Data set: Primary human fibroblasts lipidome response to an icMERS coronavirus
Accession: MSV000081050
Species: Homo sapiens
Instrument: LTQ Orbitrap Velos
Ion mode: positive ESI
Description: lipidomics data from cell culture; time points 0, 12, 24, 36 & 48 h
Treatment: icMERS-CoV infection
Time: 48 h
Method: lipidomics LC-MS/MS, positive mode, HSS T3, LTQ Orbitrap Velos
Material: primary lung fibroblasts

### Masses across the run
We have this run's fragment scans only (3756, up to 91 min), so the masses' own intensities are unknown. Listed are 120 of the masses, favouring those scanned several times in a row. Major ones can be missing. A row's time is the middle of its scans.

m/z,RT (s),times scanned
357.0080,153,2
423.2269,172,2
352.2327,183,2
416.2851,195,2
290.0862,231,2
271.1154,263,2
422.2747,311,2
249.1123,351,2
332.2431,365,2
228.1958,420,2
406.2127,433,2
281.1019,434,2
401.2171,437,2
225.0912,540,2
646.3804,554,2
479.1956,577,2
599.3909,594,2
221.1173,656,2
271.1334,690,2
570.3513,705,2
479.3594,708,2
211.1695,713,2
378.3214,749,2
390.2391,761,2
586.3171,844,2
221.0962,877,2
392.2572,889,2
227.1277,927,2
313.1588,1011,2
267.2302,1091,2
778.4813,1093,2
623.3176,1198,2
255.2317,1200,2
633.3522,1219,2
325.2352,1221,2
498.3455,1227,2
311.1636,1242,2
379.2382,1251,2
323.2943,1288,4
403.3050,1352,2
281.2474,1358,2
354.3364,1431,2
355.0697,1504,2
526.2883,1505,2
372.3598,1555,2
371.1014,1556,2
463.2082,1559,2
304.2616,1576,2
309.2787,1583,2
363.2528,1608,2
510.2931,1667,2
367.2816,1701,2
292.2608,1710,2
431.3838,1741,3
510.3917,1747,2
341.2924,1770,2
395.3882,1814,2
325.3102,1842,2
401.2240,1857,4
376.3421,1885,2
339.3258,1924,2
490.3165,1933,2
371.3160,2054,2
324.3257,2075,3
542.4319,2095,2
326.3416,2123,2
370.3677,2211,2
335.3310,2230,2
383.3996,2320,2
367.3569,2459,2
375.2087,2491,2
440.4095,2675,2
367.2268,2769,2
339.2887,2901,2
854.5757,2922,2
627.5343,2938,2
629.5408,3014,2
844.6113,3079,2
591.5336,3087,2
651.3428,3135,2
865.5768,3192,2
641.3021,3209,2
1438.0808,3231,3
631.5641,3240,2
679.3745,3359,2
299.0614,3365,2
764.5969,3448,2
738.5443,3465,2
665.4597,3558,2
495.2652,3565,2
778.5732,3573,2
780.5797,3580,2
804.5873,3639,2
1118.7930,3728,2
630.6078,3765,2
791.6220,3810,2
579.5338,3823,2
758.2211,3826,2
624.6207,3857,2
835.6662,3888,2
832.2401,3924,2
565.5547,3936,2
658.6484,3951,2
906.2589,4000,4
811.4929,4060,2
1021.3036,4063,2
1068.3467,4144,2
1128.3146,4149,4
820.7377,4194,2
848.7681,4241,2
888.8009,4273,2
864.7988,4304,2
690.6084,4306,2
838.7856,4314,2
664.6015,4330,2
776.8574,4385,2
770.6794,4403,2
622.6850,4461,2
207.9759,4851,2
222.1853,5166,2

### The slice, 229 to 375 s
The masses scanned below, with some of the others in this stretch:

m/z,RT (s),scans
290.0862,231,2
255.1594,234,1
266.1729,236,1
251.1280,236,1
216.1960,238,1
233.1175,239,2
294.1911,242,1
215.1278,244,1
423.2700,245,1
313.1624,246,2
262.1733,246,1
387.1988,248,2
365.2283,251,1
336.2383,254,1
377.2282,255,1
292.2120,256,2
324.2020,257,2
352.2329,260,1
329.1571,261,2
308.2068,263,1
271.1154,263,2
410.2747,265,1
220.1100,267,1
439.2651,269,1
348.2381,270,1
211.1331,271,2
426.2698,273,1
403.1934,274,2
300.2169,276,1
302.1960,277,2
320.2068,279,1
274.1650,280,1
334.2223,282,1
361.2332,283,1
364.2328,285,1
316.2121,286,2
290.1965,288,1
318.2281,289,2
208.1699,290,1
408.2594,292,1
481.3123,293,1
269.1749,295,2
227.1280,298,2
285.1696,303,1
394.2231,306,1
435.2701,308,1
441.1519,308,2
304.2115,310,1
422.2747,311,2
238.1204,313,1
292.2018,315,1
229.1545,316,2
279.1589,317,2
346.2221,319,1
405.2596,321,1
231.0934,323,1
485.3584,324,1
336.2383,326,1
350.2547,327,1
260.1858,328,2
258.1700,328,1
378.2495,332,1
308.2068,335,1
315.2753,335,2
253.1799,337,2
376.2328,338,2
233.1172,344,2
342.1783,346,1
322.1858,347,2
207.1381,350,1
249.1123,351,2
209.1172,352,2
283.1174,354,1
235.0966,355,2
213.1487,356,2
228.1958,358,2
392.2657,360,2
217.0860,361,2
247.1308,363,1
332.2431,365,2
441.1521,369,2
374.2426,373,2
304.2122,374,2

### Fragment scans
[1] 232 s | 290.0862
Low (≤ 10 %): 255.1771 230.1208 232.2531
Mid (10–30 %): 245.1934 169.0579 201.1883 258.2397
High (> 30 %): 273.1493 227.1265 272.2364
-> Best ion formula, uncertain: C10H13N5NaO4+. Another ion of the same compound would help confirm this. Some main peaks are unassigned, so the spectrum may be mixed.

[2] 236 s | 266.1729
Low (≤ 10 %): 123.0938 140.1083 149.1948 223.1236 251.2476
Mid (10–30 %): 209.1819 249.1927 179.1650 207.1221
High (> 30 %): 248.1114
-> Best ion formula, uncertain: C13H25NNaO3+. Another ion of the same compound would help confirm this. Some main peaks are unassigned, so the spectrum may be mixed.

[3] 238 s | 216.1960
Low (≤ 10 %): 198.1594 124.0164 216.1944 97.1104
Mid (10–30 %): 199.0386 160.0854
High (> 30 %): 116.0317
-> Best ion formula, uncertain: C12H26NO2+. Some main peaks are unassigned, so the spectrum may be mixed.

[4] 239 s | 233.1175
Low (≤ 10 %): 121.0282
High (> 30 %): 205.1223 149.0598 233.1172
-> Composition C14H17O3+; not identified further. Likely class: Organooxygen compounds.
Peak formulas, by exact mass:
- 149.0598: C9H9O2+ loss of C5H8O
- 205.1223: C13H17O2+ loss of CO
- 233.1172: C14H17O3+ precursor

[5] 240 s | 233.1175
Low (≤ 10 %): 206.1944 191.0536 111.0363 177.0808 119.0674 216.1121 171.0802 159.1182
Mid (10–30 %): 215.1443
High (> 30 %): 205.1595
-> Best ion formula, uncertain: C14H17O3+. Another ion of the same compound would help confirm this. Some main peaks are unassigned, so the spectrum may be mixed.

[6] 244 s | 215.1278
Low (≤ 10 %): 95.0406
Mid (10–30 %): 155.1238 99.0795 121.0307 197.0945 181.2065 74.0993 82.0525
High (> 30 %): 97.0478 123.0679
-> Best ion formula, uncertain: C11H19O4+. Another ion of the same compound would help confirm this. Some main peaks are unassigned, so the spectrum may be mixed.

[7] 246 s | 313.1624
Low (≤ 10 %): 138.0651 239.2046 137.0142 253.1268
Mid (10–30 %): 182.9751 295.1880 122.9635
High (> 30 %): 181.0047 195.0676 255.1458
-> Best ion formula, uncertain: C14H26NaO6+. A better scan would help confirm this. Some main peaks are unassigned, so the spectrum may be mixed.

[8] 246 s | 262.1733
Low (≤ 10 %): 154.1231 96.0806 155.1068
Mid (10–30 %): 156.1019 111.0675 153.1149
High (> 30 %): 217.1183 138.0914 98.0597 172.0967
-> Unknown.

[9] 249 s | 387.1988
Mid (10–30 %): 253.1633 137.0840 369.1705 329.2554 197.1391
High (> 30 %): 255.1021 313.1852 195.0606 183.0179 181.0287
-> Best ion formula, uncertain: C17H32NaO8+. A better scan would help confirm this. Some main peaks are unassigned, so the spectrum may be mixed.

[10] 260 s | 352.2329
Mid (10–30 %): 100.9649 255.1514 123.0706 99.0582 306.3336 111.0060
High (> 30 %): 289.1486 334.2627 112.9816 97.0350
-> Composition C16H34NO7+; not identified further. A better scan would help confirm this. Some main peaks are unassigned, so the spectrum may be mixed.

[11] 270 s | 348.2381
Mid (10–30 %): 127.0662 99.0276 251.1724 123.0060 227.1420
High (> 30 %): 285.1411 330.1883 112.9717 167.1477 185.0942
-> Best ion formula, uncertain: C17H34NO6+. A better scan would help confirm this. Some main peaks are unassigned, so the spectrum may be mixed.

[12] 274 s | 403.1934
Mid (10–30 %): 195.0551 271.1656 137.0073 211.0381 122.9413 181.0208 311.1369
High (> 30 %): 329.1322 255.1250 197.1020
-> Best ion formula, uncertain: C17H32NaO9+. A better scan would help confirm this. Some main peaks are unassigned, so the spectrum may be mixed.

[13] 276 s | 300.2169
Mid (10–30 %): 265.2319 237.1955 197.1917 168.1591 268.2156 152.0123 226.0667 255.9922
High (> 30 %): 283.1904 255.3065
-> Best ion formula, uncertain: C16H30NO4+.

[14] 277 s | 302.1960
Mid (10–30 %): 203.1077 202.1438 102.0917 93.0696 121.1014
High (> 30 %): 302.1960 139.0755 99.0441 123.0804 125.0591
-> Composition C15H28NO5+; not identified further.
Peak formulas, by exact mass:
- 93.0696: C7H9+
- 99.0441: C5H7O2+
- 102.0917: C5H12NO+
- 121.1014: C9H13+ loss of C6H15NO5
- 123.0804: C8H11O+ loss of C7H17NO4
- 125.0591: C7H9O2+ loss of C8H19NO3
- 139.0755: C8H11O2+ loss of C7H17NO3
- 202.1438: C10H20NO3+ loss of C5H8O2
- 302.1960: C15H28NO5+ precursor

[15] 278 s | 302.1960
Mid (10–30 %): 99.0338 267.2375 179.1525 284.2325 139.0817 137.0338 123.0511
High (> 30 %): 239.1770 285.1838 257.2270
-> Best ion formula, uncertain: C15H28NO5+. A better scan would help confirm this. Some main peaks are unassigned, so the spectrum may be mixed.

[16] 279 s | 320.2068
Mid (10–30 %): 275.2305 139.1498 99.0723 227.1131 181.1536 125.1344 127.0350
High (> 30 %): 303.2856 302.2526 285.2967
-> Best ion formula, uncertain: C15H30NO6+. A better scan would help confirm this. Some main peaks are unassigned, so the spectrum may be mixed.

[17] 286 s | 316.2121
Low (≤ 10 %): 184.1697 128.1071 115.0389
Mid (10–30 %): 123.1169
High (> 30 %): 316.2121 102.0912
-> C16H30NO5+; most likely C16H29NO5 as [M+H]+. No structure assigned. Likely class: Fatty Acyls.
Peak formulas, by exact mass:
- 102.0912: C5H12NO+
- 123.1169: C9H15+ loss of C7H15NO5
- 128.1071: C7H14NO+ loss of C9H16O4
- 184.1697: C11H22NO+ loss of C5H8O4
- 316.2121: C16H30NO5+ precursor
Ranked candidates for C16H29NO5 [M+H]+:
- COC(=O)CCC(=O)OCCN1C(C)(C)CC(O)CC1(C)C, p=11%
- CC1(C)CC(OC(=O)CCCC(=O)O)CC(C)(C)N1CCO (in silico), p=3%
- COC(=O)CCC(=O)OC1CC(C)(C)N(CCO)C(C)(C)C1 (in silico), p=3%
- not listed, p=83%

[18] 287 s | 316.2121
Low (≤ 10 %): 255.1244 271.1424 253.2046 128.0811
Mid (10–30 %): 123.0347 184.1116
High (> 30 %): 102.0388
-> Composition C16H30NO5+; not identified further. A better scan would help confirm this. Some main peaks are unassigned, so the spectrum may be mixed.

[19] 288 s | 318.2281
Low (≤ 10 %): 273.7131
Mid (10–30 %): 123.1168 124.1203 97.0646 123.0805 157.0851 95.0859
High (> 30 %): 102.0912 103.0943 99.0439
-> Fragments with one fitting formula: 123.1168 C9H15+, 102.0912 C5H12NO+, 99.0439 C5H7O2+, 97.0646 C6H9O+, 95.0859 C7H11+.

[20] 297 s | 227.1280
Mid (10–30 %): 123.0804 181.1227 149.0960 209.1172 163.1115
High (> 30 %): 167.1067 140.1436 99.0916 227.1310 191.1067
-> C12H19O4+; most likely C12H18O4 as [M+H]+. No structure assigned.
Peak formulas, by exact mass:
- 123.0804: C8H11O+ loss of C4H8O3
- 149.0960: C10H13O+ loss of C2H6O3
- 163.1115: C11H15O+ loss of CH2O2 + H2O
- 167.1067: C10H15O2+ loss of C2H4O2
- 181.1227: C11H17O2+ loss of CH2O2
- 191.1067: C12H15O2+ loss of 2 H2O
- 209.1172: C12H17O3+ loss of H2O

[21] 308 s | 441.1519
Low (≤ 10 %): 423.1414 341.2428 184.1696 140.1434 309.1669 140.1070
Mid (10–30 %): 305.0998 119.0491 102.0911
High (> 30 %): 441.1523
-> Best ion formula, uncertain: C22H26NaO8+.
Peak formulas, by exact mass:
- 119.0491: C8H7O+
- 305.0998: C14H18NaO6+ loss of C8H8O2
- 423.1414: C22H24NaO7+ loss of H2O
- 441.1523: C22H26NaO8+ precursor
Ranked candidates for C22H26O8 [M+Na]+:
- Cc1ccc(C(=O)OCC(O)C(O)C(O)C(O)COC(=O)c2ccc(C)cc2)cc1 (in silico), p=13%
- O=C(Cc1ccccc1)OCC(O)C(O)C(O)C(O)COC(=O)Cc1ccccc1, p=4%
- not listed, p=83%

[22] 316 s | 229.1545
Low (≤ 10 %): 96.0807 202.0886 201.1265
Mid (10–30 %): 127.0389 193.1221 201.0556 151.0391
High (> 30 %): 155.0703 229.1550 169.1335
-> Best ion formula, uncertain: C11H21N2O3+. A better scan would help confirm this.
Peak formulas, by exact mass:
- 96.0807: C6H10N+ loss of C5H11NO3
- 127.0389: C6H7O3+ loss of C5H14N2
- 155.0703: C8H11O3+ loss of C3H10N2
- 169.1335: C9H17N2O+ loss of C2H4O2
- 229.1550: C11H21N2O3+ precursor

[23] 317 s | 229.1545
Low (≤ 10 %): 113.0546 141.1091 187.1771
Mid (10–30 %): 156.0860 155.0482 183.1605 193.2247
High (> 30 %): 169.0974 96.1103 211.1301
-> Best ion formula, uncertain: C11H21N2O3+. Some main peaks are unassigned, so the spectrum may be mixed.

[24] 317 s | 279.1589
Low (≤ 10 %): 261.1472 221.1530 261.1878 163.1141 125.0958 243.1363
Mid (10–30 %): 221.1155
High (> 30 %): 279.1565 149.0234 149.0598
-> C16H23O4+; most likely C16H22O4 as [M+H]+. No structure assigned. Likely class: Benzene and substituted derivatives. A better scan would help confirm this.
Peak formulas, by exact mass:
- 125.0958: C8H13O+ loss of C8H10O3
- 149.0234: C8H5O3+ loss of C8H18O
- 149.0598: C9H9O2+ loss of C7H14O2
- 221.1530: C14H21O2+ loss of C2H2O2
- 261.1472: C16H21O3+ loss of H2O
- 279.1565: C16H23O4+ precursor

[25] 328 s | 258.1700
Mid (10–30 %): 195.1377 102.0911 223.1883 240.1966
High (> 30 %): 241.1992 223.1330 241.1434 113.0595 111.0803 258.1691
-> Composition C13H24NO4+; not identified further.
Peak formulas, by exact mass:
- 111.0803: C7H11O+ loss of C6H13NO3
- 113.0595: C6H9O2+ loss of C7H15NO2
- 195.1377: C12H19O2+ loss of CH5NO2
- 223.1330: C13H19O3+ loss of H2O + NH3
- 241.1434: C13H21O4+ loss of NH3
- 258.1691: C13H24NO4+ precursor

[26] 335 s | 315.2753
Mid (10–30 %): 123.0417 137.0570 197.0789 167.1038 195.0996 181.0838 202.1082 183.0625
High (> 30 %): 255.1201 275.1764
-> No annotation.

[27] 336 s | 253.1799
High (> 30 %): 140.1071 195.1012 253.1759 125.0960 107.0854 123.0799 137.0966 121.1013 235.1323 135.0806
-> C15H25O3+; most likely C15H24O3 as [M+H]+. No structure assigned.
Peak formulas, by exact mass:
- 107.0854: C8H11+ loss of C7H14O3
- 121.1013: C9H13+ loss of C6H12O3
- 123.0799: C8H11O+ loss of C7H14O2
- 125.0960: C8H13O+ loss of C7H12O2
- 135.0806: C9H11O+ loss of C6H14O2
- 137.0966: C9H13O+ loss of C6H12O2
- 195.1012: C11H15O3+ loss of C4H10

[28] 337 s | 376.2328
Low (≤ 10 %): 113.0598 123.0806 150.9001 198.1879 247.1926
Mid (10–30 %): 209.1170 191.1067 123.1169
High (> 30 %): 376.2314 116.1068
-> Tentative formulas, best first: C18H34NO7+, score 0.46. Fragments with one fitting formula: 123.1169 C9H15+, 123.0806 C8H11O+, 116.1068 C6H14NO+, 113.0598 C6H9O2+.

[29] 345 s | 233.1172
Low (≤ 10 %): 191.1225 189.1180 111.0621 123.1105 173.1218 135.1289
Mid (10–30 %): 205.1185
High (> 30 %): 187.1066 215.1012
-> C14H17O3+; most likely C14H16O3 as [M+H]+. No structure assigned. Some main peaks are unassigned, so the spectrum may be mixed.

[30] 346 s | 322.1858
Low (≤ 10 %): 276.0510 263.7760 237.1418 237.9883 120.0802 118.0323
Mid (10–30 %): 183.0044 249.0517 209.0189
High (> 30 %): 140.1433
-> Fragments with one fitting formula: 140.1433 C9H18N+, 120.0802 C8H10N+.

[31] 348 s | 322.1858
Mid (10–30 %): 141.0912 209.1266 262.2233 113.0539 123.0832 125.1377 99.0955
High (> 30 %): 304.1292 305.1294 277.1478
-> Fragments with one fitting formula: 141.0912 C8H13O2+.

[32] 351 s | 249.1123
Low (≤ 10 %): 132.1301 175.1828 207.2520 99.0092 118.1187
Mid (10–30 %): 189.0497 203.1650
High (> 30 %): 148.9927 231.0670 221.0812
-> Composition C14H17O4+; not identified further. A better scan would help confirm this. Some main peaks are unassigned, so the spectrum may be mixed.

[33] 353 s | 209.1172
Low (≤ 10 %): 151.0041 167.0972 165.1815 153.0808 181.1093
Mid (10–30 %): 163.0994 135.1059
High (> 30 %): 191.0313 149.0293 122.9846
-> Composition C12H17O3+; not identified further. A better scan would help confirm this. Some main peaks are unassigned, so the spectrum may be mixed.

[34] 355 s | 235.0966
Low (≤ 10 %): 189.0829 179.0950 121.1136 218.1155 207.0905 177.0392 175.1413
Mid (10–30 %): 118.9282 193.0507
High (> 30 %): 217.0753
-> Composition C13H15O4+; not identified further. A better scan would help confirm this. Some main peaks are unassigned, so the spectrum may be mixed.

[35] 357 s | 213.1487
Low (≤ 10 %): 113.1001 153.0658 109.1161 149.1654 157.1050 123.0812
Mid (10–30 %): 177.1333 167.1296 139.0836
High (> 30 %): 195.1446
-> Composition C12H21O3+; not identified further. A better scan would help confirm this. Some main peaks are unassigned, so the spectrum may be mixed.

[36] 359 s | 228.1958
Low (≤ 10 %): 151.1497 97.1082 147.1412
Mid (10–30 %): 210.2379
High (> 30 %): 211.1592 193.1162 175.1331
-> Best ion formula, uncertain: C13H26NO2+. A better scan would help confirm this. Some main peaks are unassigned, so the spectrum may be mixed.

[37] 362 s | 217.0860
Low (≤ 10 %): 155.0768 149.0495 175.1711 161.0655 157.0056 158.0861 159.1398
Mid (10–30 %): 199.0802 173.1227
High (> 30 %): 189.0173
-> Composition C13H13O3+; not identified further. A better scan would help confirm this. Some main peaks are unassigned, so the spectrum may be mixed.

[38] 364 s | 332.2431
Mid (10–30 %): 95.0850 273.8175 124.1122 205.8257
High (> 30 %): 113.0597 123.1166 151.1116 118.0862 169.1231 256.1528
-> Tentative formulas, best first: C17H34NO5+, score 0.53. Assuming C17H34NO5+: assigned product ions: 169.1231 C10H17O2+, 151.1116 C10H15O+, 124.1122 C8H14N+, 123.1166 C9H15+, 118.0862 C5H12NO2+, 113.0597 C6H9O2+, 95.0850 C7H11+.

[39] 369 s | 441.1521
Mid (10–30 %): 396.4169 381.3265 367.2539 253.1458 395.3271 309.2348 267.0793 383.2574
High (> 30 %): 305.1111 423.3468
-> Best ion formula, uncertain: C22H26NaO8+.

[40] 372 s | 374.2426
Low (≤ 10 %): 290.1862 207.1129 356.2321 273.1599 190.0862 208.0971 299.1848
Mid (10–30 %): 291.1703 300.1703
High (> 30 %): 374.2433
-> C21H32N3O3+; most likely C21H31N3O3 as [M+H]+. No structure assigned.
Peak formulas, by exact mass:
- 190.0862: C11H12NO2+ loss of C10H20N2O
- 207.1129: C11H15N2O2+ loss of C10H17NO
- 208.0971: C11H14NO3+ loss of C10H18N2
- 273.1599: C16H21N2O2+ loss of C5H11NO
- 290.1862: C16H24N3O2+ loss of C5H8O
- 291.1703: C16H23N2O3+ loss of C5H9N
- 300.1703: C17H22N3O2+ loss of C4H10O
- 356.2321: C21H30N3O2+ loss of H2O
- 374.2433: C21H32N3O3+ precursor

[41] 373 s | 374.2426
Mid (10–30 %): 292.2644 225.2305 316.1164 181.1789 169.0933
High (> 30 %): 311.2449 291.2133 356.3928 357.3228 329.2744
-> Best ion formula, uncertain: C21H32N3O3+. A better scan would help confirm this.

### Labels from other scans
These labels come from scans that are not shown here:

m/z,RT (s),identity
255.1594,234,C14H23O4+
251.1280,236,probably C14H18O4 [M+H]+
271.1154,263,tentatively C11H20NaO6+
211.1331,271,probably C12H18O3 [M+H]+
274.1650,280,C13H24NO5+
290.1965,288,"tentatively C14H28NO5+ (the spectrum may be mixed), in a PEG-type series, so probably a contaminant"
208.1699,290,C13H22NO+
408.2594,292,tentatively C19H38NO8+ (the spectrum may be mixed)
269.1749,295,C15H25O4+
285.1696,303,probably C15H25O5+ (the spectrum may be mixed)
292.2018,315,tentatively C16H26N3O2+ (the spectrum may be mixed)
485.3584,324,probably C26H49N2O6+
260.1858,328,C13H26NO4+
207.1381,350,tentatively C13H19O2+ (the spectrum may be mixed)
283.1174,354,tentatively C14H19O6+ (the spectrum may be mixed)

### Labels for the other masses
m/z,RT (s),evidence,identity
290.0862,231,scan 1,tentatively C10H13N5NaO4+ (the spectrum may be mixed)
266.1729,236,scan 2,tentatively C13H25NNaO3+ (the spectrum may be mixed)
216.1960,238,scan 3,tentatively C12H26NO2+ (the spectrum may be mixed)
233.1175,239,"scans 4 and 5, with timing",probably [M+H-H2O]+ of the molecule that gives 251.1280 (C14H18O4)
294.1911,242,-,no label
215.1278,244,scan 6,tentatively C11H19O4+ (the spectrum may be mixed)
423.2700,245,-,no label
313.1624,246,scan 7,tentatively C14H26NaO6+ (the spectrum may be mixed)
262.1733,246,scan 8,no label
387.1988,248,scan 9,tentatively C17H32NaO8+ (the spectrum may be mixed)
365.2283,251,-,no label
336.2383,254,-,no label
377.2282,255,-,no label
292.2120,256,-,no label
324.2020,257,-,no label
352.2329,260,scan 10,probably C16H34NO7+ (the spectrum may be mixed)
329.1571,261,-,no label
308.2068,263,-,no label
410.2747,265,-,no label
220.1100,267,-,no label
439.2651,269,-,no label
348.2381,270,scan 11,tentatively C17H34NO6+ (the spectrum may be mixed)
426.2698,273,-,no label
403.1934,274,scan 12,tentatively C17H32NaO9+ (the spectrum may be mixed)
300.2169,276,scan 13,tentatively C16H30NO4+
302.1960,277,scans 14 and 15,C15H28NO5+
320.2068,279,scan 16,tentatively C15H30NO6+ (the spectrum may be mixed)
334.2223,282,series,"probably an ethoxylated polymer, one of a series 44.026 Da apart in neutral mass"
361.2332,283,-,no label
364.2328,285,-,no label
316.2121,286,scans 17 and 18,probably C16H29NO5 [M+H]+
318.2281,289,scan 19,no label
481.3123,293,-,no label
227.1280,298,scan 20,probably C12H18O4 [M+H]+
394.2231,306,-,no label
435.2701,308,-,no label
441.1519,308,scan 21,tentatively C22H26NaO8+
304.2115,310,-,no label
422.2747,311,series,"probably an ethoxylated polymer, one of a series 44.026 Da apart in neutral mass"
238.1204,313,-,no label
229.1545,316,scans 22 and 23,tentatively C11H21N2O3+
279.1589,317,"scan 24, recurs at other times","probably C16H22O4 [M+H]+ (perhaps background, or a peak's tail)"
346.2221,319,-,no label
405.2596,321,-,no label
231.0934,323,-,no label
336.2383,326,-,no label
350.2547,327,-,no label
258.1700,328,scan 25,C13H24NO4+
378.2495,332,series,"probably an ethoxylated polymer, one of a series 44.026 Da apart in neutral mass"
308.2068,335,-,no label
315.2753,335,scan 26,no label
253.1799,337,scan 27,probably C15H24O3 [M+H]+
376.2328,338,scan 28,no label
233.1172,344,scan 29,probably C14H16O3 [M+H]+ (the spectrum may be mixed)
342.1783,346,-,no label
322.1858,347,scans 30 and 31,no label
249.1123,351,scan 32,probably C14H17O4+ (the spectrum may be mixed)
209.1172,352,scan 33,probably C12H17O3+ (the spectrum may be mixed)
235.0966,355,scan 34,probably C13H15O4+ (the spectrum may be mixed)
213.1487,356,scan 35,probably C12H21O3+ (the spectrum may be mixed)
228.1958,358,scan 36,tentatively C13H26NO2+ (the spectrum may be mixed)
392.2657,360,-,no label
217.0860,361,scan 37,probably C13H13O3+ (the spectrum may be mixed)
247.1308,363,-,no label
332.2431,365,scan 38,no label
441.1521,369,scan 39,tentatively C22H26NaO8+
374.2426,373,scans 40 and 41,probably C21H31N3O3 [M+H]+
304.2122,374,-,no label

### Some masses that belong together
- At 236 s, 2 masses probably come from one molecule, C14H18O4: 251.1280 [M+H]+ and 233.1175 [M+H-H2O]+.